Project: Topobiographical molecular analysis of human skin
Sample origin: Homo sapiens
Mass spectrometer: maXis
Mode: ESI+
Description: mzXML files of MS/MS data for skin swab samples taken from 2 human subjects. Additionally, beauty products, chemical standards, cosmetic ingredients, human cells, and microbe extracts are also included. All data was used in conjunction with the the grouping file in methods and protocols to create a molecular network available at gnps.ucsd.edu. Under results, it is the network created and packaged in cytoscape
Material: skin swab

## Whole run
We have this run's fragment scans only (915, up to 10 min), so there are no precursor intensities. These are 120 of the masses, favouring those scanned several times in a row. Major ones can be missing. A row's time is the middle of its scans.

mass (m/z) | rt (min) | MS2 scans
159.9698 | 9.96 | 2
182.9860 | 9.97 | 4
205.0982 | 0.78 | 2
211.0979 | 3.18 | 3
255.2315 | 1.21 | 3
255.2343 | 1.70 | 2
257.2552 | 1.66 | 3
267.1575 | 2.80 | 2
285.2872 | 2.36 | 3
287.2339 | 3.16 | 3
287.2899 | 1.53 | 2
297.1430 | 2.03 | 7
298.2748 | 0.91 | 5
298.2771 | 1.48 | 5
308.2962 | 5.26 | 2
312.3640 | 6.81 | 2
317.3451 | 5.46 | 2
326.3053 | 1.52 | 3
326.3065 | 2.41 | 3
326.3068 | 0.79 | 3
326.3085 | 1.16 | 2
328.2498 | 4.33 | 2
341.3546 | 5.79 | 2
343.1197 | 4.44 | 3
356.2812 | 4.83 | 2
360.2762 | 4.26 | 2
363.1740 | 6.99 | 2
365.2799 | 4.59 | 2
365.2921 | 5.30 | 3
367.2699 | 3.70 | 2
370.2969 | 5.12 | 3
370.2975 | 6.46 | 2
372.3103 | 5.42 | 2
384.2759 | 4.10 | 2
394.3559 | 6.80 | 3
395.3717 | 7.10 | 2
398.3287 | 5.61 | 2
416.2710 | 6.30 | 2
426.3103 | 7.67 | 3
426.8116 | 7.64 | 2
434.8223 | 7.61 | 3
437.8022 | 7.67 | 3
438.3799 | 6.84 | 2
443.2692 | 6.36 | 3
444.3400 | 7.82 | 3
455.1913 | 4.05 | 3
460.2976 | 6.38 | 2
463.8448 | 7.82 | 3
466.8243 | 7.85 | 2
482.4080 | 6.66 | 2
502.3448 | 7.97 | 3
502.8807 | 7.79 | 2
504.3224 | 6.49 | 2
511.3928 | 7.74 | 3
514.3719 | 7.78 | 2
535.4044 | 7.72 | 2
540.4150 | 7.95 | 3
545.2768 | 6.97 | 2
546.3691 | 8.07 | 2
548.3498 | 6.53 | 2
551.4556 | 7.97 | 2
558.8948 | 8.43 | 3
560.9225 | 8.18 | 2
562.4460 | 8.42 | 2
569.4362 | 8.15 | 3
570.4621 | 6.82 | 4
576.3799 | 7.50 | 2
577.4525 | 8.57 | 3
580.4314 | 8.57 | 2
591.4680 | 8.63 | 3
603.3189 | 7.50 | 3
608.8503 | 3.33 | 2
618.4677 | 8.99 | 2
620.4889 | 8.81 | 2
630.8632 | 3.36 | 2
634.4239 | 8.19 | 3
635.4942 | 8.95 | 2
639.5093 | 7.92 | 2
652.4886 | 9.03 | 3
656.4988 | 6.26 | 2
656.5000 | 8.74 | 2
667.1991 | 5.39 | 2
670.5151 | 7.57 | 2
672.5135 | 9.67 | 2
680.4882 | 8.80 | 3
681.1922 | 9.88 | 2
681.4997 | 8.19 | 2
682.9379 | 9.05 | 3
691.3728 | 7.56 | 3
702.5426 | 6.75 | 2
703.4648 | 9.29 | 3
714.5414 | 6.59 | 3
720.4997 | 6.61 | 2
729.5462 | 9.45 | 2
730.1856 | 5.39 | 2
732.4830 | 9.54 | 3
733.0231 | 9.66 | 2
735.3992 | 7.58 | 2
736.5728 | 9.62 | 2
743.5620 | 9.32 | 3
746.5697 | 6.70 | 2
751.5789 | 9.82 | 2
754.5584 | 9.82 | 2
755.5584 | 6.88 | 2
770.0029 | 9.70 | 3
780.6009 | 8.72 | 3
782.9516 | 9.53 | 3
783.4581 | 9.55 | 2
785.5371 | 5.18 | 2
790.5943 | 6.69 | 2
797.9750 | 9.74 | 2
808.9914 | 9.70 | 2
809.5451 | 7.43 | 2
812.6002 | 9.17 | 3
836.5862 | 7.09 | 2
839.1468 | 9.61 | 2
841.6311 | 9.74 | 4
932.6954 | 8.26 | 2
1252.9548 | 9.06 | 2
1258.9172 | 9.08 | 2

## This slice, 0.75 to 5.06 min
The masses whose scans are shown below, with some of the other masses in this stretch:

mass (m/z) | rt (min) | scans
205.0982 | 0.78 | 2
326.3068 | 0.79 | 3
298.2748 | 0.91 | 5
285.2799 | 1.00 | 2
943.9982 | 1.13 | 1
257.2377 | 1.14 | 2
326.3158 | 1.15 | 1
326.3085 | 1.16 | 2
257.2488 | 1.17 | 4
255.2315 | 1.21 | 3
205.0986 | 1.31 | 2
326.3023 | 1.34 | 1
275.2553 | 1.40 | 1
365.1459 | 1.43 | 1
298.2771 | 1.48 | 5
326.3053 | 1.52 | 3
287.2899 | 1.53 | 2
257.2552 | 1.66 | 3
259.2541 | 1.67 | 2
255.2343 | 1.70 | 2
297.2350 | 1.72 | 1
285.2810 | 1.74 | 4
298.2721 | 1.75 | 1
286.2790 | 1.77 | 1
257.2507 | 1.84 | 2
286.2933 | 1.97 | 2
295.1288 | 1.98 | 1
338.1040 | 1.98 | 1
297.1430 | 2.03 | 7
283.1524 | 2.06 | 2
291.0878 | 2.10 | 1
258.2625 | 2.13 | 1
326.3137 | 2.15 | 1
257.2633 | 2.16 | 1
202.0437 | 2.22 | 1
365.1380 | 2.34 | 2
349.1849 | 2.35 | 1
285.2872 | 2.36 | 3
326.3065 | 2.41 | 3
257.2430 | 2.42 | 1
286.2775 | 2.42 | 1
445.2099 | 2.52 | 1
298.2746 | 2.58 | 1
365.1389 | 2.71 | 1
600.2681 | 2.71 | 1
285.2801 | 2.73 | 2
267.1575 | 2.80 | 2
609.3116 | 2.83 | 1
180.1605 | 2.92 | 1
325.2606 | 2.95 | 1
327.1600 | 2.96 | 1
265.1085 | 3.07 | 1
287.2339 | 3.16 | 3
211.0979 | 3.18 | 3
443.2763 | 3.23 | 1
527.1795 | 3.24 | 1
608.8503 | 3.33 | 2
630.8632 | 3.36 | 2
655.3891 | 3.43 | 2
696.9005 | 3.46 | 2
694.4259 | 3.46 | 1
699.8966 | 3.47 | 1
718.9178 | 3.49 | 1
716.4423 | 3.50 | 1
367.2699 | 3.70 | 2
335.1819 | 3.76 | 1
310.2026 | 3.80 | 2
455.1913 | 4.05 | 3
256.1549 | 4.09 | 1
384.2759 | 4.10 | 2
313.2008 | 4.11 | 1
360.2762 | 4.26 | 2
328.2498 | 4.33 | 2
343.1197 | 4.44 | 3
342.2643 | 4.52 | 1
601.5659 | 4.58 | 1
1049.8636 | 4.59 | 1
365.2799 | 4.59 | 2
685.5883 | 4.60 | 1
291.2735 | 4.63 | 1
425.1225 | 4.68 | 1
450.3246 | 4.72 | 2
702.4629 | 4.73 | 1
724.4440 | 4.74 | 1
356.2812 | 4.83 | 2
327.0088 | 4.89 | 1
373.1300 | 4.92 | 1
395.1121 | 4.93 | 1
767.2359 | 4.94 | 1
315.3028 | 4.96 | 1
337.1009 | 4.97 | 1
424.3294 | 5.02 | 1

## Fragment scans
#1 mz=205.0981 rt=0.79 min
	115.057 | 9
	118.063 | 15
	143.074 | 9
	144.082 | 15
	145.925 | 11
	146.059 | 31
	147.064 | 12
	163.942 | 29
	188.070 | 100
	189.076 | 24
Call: Likely formula C11H12N2O2 ([M+H]+, ion C11H13N2O2+).
Peak assignments:
  188.070 = C11H10NO2+
  146.059 = C9H8NO+
  118.063 = C8H8N+
Ranked candidates for C11H12N2O2 [M+H]+:
  Tryptophan, NC(Cc1c[nH]c2ccccc12)C(=O)O (25%)
  not listed (75%)

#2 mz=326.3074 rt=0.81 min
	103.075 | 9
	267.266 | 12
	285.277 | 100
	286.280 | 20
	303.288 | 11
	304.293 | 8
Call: Tentative composition C20H40NO2+.
Peak assignments:
  285.277 = C18H37O2+
  267.266 = C18H35O+
  103.075 = C5H11O2+

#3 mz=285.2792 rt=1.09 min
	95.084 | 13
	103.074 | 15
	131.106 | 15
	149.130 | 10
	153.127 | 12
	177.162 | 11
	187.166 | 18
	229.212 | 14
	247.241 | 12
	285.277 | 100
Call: Tentative composition C18H37O2+.
Peak assignments:
  285.277 = precursor
  187.166 = C11H23O2+
  153.127 = C10H17O+
  149.130 = C11H17+
  131.106 = C7H15O2+
  103.074 = C5H11O2+
  95.084 = C7H11+

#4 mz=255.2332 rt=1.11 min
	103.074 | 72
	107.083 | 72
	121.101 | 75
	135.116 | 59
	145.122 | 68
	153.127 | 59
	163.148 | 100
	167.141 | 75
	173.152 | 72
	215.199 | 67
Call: Tentative composition C16H31O2+.
Peak assignments:
  215.199 = C13H27O2+
  173.152 = C10H21O2+
  167.141 = C11H19O+
  153.127 = C10H17O+
  145.122 = C8H17O2+
  135.116 = C10H15+
  121.101 = C9H13+
  103.074 = C5H11O2+

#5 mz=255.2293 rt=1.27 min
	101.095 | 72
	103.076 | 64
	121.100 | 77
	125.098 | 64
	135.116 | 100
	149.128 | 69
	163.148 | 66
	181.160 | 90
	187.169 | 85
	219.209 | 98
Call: Tentative composition C16H31O2+.
Peak assignments:
  219.209 = C16H27+
  187.169 = C11H23O2+
  181.160 = C12H21O+
  135.116 = C10H15+
  121.100 = C9H13+
  103.076 = C5H11O2+
  101.095 = C6H13O+

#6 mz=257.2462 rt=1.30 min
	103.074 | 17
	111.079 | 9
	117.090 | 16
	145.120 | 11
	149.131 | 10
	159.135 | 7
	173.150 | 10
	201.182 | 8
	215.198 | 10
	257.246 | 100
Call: Tentative composition C16H33O2+.
Peak assignments:
  257.246 = precursor
  215.198 = C13H27O2+
  201.182 = C12H25O2+
  159.135 = C9H19O2+
  145.120 = C8H17O2+
  117.090 = C6H13O2+
  111.079 = C7H11O+
  103.074 = C5H11O2+

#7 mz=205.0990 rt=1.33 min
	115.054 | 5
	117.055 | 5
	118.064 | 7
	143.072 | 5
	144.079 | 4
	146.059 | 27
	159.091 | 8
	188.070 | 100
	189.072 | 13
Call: [M+H]+ of C11H12N2O2, probably Tryptophan, NC(Cc1c[nH]c2ccccc12)C(=O)O. Class: Indoles and derivatives.
Peak assignments:
  188.070 = C11H10NO2+
  159.091 = C10H11N2+ tryptophan immonium
  146.059 = C9H8NO+
  144.079 = C10H10N+
  118.064 = C8H8N+ (piece *c1c[nH]c2ccccc12)
  115.054 = C9H7+
Ranked candidates for C11H12N2O2 [M+H]+:
  Tryptophan, NC(Cc1c[nH]c2ccccc12)C(=O)O (82%)
  not listed (18%)

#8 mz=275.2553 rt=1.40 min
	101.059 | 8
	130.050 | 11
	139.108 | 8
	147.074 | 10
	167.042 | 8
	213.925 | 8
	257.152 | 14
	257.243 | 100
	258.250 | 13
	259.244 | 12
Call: Likely formula C16H34O3 ([M+H]+, ion C16H35O3+). A better scan would help confirm this.
Peak assignments:
  257.243 = C16H33O2+
  101.059 = C5H9O2+

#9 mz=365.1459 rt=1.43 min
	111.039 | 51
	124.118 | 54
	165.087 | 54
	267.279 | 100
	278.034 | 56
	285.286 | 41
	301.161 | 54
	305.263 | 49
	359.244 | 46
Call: Tentative composition C19H22N2NaO4+. Another ion of the same compound would help confirm this.

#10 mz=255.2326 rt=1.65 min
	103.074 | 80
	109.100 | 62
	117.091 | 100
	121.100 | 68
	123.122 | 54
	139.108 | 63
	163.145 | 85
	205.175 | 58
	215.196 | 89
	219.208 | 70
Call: Tentative composition C16H31O2+. Much of the strong signal is not assigned to this ion.

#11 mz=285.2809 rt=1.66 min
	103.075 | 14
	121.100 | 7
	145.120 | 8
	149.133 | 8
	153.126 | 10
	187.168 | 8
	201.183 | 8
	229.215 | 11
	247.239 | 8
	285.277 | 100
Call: Tentative composition C18H37O2+.
Peak assignments:
  285.277 = precursor
  229.215 = C14H29O2+
  201.183 = C12H25O2+
  187.168 = C11H23O2+
  153.126 = C10H17O+
  149.133 = C11H17+
  145.120 = C8H17O2+
  121.100 = C9H13+
  103.075 = C5H11O2+

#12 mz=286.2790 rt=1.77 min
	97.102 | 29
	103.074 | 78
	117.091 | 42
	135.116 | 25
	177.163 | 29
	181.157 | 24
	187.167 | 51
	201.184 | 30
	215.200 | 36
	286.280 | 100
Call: Tentative composition C18H37O2+. The selected precursor is its M+1 isotope peak.

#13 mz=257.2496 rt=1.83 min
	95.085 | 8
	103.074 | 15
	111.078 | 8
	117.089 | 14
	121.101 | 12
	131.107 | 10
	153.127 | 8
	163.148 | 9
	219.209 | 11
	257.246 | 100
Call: Tentative composition C16H33O2+.
Peak assignments:
  257.246 = precursor
  131.107 = C7H15O2+
  121.101 = C9H13+
  117.089 = C6H13O2+
  111.078 = C7H11O+
  103.074 = C5H11O2+
  95.085 = C7H11+

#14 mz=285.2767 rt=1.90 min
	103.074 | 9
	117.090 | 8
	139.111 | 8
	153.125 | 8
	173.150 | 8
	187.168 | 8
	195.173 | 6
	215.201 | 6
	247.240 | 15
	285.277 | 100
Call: Tentative composition C18H37O2+.

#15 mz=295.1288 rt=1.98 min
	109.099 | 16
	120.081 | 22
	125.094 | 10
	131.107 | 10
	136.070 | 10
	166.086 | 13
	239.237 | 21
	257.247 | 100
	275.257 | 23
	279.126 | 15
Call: The ion is C14H19N2O5+. A better scan would help confirm this. Much of the strong signal is not assigned to this ion.

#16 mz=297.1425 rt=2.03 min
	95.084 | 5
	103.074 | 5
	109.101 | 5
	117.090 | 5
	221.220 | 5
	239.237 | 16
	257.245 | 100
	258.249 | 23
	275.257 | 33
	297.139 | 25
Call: Tentative composition C12H22N2NaO5+. Another ion of the same compound would help confirm this. Much of the strong signal is not assigned to this ion.

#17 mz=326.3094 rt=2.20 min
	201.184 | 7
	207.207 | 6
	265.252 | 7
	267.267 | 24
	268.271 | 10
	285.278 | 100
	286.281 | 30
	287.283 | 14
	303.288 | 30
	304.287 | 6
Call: Tentative composition C20H40NO2+.
Peak assignments:
  285.278 = C18H37O2+
  267.267 = C18H35O+
  265.252 = C18H33O+
  201.184 = C12H25O2+

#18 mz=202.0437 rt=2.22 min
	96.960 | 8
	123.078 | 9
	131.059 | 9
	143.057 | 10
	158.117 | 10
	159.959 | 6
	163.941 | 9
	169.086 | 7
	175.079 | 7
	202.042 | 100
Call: Tentative composition C10H8N3S+.

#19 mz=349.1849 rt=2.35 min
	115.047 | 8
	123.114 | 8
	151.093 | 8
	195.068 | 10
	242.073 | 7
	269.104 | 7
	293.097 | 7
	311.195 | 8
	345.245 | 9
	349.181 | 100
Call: Tentative composition C14H30NaO8+. Another ion of the same compound would help confirm this.

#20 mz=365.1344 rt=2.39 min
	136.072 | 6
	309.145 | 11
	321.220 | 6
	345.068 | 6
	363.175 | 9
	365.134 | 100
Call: The ion is C20H22NaO5+. Another ion of the same compound would help confirm this.

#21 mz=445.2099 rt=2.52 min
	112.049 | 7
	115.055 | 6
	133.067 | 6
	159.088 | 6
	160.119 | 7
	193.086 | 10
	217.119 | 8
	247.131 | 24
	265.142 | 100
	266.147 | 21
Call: Tentatively dihydrophaseic acid 4-O-glucoside, CC(C=CC1(O)C2(C)COC1(C)CC(OC1OC(CO)C(O)C(O)C1O)C2)=CC(=O)O or a related isomer (C21H32O10, [M+H]+). Class: Prenol lipids.
Peak assignments:
  265.142 = C15H21O4+
  247.131 = C15H19O3+
  217.119 = C14H17O2+
  193.086 = C11H13O3+
  115.055 = C9H7+

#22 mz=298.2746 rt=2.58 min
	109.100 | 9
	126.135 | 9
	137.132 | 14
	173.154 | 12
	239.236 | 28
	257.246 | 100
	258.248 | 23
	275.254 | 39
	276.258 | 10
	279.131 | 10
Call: Tentative composition C18H36NO2+.
Peak assignments:
  257.246 = C16H33O2+
  239.236 = C16H31O+
  173.154 = C10H21O2+
  137.132 = C10H17+
  109.100 = C8H13+

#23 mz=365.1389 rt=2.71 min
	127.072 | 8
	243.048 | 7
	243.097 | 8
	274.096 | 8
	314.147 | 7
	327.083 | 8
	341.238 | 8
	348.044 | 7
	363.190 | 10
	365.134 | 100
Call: Tentative composition C20H22NaO5+. Another ion of the same compound would help confirm this.

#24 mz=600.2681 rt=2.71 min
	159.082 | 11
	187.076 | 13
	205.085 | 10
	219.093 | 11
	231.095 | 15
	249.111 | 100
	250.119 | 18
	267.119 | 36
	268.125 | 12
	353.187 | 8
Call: [M+NH4]+ of C28H38O13; probably Lyoniresinol 9'-glucoside, COc1cc(C2c3c(cc(OC)c(O)c3OC)CC(CO)C2COC2OC(CO)C(O)C(O)C2O)cc(OC)c1O or a near isomer.
Peak assignments:
  267.119 = C14H19O5+
  249.111 = C14H17O4+
  205.085 = C12H13O3+
  187.076 = C12H11O2+

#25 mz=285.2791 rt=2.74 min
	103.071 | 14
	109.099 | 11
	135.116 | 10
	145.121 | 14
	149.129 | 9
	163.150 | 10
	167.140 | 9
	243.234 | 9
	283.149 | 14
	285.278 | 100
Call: Tentative composition C18H37O2+.

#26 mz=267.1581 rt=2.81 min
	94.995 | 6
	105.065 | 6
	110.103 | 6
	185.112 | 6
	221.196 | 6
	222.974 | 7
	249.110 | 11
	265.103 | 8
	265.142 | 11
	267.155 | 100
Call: Tentative composition C15H23O4+. A better scan would help confirm this.

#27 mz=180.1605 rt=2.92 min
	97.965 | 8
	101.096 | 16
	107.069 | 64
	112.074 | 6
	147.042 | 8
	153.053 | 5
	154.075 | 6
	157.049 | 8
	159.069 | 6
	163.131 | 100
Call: Tentative composition C8H22NO3+.
Peak assignments:
  163.131 = C8H19O3+
  107.069 = C4H11O3+
  101.096 = C6H13O+

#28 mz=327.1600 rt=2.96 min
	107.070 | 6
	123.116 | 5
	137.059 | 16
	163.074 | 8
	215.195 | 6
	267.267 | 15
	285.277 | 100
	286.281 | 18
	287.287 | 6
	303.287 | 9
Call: Tentative composition C20H23O4+. A better scan would help confirm this. Much of the strong signal is not assigned to this ion.

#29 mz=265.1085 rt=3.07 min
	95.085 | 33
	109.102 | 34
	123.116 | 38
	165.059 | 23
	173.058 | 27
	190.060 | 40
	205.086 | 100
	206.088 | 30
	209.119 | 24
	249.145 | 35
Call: Tentative composition C14H17O5+.

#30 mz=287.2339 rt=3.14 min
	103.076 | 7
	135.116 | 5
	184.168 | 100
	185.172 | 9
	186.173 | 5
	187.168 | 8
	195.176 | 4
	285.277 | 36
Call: Tentative composition C15H31N2O3+. A better scan would help confirm this.
Peak assignments:
  187.168 = C11H23O2+
  184.168 = C11H22NO+
  135.116 = C10H15+
  103.076 = C5H11O2+
Ranked candidates for C15H30N2O3 [M+H]+:
  carboxymethyl-dimethyl-[3-(octanoylamino)propyl]azanium, CCCCCCCC(=O)NCCC[N+](C)(C)CC(=O)[O-] (33%)
  not listed (67%)

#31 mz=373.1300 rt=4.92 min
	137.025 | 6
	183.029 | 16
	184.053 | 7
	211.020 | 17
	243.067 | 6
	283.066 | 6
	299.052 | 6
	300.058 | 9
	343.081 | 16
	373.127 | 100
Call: [M+H]+ of C20H20O7; probably Tangeritin, COc1ccc(-c2cc(=O)c3c(OC)c(OC)c(OC)c(OC)c3o2)cc1 or a near isomer.

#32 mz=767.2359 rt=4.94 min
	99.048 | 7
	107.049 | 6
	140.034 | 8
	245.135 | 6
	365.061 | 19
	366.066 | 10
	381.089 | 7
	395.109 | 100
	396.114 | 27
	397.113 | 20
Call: Elutes with scan 31, and together they fit one molecule, C20H20O7, as [M+H]+ there and [2M+Na]+ here. That would make the ion C40H40NaO14+.
Peak assignments:
  107.049 = C7H7O+

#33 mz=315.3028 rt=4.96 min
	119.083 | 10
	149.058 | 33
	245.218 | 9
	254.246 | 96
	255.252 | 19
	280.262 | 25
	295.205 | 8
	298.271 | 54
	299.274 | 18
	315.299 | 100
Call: Likely formula C18H38N2O2 ([M+H]+, ion C18H39N2O2+). A better scan would help confirm this.
Peak assignments:
  315.299 = precursor
  298.271 = C18H36NO2+
  280.262 = C18H34NO+
  254.246 = C16H32NO+
  119.083 = C9H11+
Ranked candidates for C18H38N2O2 [M+H]+:
  N-[2-(2-hydroxyethylamino)ethyl]tetradecanamide, CCCCCCCCCCCCCC(=O)NCCNCCO (10%)
  not listed (90%)

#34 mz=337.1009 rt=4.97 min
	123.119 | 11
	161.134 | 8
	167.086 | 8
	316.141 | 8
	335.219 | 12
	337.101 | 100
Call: Tentative composition C18H18NaO5+. Another ion of the same compound would help confirm this.

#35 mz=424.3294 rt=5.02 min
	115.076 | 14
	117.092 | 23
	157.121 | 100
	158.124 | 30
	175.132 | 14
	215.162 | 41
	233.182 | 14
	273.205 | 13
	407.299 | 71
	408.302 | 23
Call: Likely formula C21H42O7 ([M+NH4]+, ion C21H46NO7+). A better scan would help confirm this.
Peak assignments:
  407.299 = C21H43O7+
  215.162 = C12H23O3+
  175.132 = C9H19O3+
  157.121 = C9H17O2+
  117.092 = C6H13O2+
  115.076 = C6H11O2+
Ranked candidates for C21H42O7 [M+NH4]+:
  C=CCOCC(C)OCC(C)OCC(C)OCC(C)OCC(C)OCC(C)O (39%)
  1,5,9,13,17,21,25-heptaoxacyclooctacosane, C1COCCCOCCCOCCCOCCCOCCCOCCCOC1 (3%)
  not listed (58%)

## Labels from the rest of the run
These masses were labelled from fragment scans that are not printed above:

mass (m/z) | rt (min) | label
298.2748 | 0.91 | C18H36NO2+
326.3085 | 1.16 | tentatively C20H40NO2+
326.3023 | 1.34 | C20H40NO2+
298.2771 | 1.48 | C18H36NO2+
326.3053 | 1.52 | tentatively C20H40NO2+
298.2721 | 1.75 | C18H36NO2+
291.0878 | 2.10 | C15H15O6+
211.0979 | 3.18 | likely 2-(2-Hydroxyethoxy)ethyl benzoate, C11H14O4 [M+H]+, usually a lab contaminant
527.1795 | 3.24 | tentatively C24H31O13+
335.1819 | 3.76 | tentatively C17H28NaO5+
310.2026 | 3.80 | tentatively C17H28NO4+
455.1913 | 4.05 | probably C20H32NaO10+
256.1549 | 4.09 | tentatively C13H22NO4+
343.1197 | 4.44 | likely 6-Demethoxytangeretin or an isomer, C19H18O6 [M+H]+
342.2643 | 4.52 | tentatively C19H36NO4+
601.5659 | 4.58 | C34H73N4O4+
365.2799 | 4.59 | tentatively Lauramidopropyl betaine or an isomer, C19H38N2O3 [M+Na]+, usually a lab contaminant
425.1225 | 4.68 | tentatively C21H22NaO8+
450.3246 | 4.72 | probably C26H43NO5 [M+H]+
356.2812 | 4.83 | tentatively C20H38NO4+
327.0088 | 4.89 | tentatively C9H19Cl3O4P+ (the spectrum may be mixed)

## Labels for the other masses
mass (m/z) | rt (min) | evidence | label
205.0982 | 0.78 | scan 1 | probably C11H12N2O2 [M+H]+
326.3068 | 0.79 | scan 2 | tentatively C20H40NO2+
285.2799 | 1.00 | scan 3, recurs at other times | tentatively C18H37O2+ (perhaps background, or a peak's tail)
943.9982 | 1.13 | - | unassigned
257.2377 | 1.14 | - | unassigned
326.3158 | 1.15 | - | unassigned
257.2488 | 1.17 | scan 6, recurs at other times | tentatively C16H33O2+ (perhaps background, or a peak's tail)
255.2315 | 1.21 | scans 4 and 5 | tentatively C16H31O2+
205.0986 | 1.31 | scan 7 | likely Tryptophan, C11H12N2O2 [M+H]+
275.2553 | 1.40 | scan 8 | probably C16H34O3 [M+H]+
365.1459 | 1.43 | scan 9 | tentatively C19H22N2NaO4+
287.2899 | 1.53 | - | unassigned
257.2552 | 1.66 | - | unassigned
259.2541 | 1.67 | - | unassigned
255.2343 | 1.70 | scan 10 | tentatively C16H31O2+ (the spectrum may be mixed)
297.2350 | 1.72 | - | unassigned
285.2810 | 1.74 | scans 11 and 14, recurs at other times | tentatively C18H37O2+ (perhaps background, or a peak's tail)
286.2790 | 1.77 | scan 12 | perhaps an isotope peak of C18H37O2+
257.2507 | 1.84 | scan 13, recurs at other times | tentatively C16H33O2+ (perhaps background, or a peak's tail)
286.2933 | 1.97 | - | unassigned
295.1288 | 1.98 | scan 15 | probably C14H19N2O5+ (the spectrum may be mixed)
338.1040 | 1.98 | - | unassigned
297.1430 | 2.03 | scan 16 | tentatively C12H22N2NaO5+ (the spectrum may be mixed)
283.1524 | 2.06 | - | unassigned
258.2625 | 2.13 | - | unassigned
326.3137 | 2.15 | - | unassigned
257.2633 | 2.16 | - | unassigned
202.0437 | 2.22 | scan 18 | tentatively C10H8N3S+
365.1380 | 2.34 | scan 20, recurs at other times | probably C20H22NaO5+ (perhaps background, or a peak's tail)
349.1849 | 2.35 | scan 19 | tentatively C14H30NaO8+
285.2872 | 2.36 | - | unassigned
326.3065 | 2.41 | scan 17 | tentatively C20H40NO2+
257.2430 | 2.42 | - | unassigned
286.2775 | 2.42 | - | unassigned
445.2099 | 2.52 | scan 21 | tentatively dihydrophaseic acid 4-O-glucoside or an isomer, C21H32O10 [M+H]+
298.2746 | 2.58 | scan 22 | tentatively C18H36NO2+
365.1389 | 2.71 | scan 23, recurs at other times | tentatively C20H22NaO5+ (perhaps background, or a peak's tail)
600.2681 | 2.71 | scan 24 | likely Lyoniresinol 9'-glucoside or an isomer, C28H38O13 [M+NH4]+
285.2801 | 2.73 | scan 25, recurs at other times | tentatively C18H37O2+ (perhaps background, or a peak's tail)
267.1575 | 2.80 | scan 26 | tentatively C15H23O4+
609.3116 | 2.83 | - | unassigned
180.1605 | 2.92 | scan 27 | tentatively C8H22NO3+
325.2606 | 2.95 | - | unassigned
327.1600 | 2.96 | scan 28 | tentatively C20H23O4+ (the spectrum may be mixed)
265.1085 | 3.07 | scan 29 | tentatively C14H17O5+
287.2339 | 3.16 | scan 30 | tentatively C15H31N2O3+
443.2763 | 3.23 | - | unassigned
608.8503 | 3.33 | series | probably an ethoxylated polymer, one of a series 44.026 Da apart in neutral mass
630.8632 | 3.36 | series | probably an ethoxylated polymer, one of a series 44.026 Da apart in neutral mass
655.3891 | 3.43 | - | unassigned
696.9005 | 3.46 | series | probably an ethoxylated polymer, one of a series 44.026 Da apart in neutral mass
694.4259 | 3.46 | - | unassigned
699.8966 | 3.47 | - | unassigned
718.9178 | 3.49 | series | probably an ethoxylated polymer, one of a series 44.026 Da apart in neutral mass
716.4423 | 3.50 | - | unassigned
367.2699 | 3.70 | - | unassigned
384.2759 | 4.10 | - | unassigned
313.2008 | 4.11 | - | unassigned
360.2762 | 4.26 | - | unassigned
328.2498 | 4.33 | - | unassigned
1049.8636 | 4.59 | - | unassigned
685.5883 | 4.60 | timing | probably [2M+H]+ of the molecule that gives 365.2799 (tentatively Lauramidopropyl betaine or an isomer), usually a lab contaminant
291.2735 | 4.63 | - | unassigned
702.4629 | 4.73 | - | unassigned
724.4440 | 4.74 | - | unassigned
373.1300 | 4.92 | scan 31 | likely Tangeritin or an isomer, C20H20O7 [M+H]+
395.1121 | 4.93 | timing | probably [M+Na]+ of the molecule that gives 373.1300 (likely Tangeritin or an isomer)
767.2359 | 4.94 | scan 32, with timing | probably [2M+Na]+ of the molecule that gives 373.1300 (likely Tangeritin or an isomer)
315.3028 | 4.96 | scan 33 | probably C18H38N2O2 [M+H]+
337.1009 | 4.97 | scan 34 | tentatively C18H18NaO5+
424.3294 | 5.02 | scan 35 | probably C21H42O7 [M+NH4]+

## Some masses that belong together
- At 4.59 min, 2 masses probably come from one molecule, tentatively Lauramidopropyl betaine or an isomer (C19H38N2O3), usually a lab contaminant: 365.2799 [M+Na]+ and 685.5883 [2M+H]+.
- At 4.92 min, 3 masses probably come from one molecule, likely Tangeritin or an isomer (C20H20O7): 373.1300 [M+H]+, 395.1121 [M+Na]+ and 767.2359 [2M+Na]+.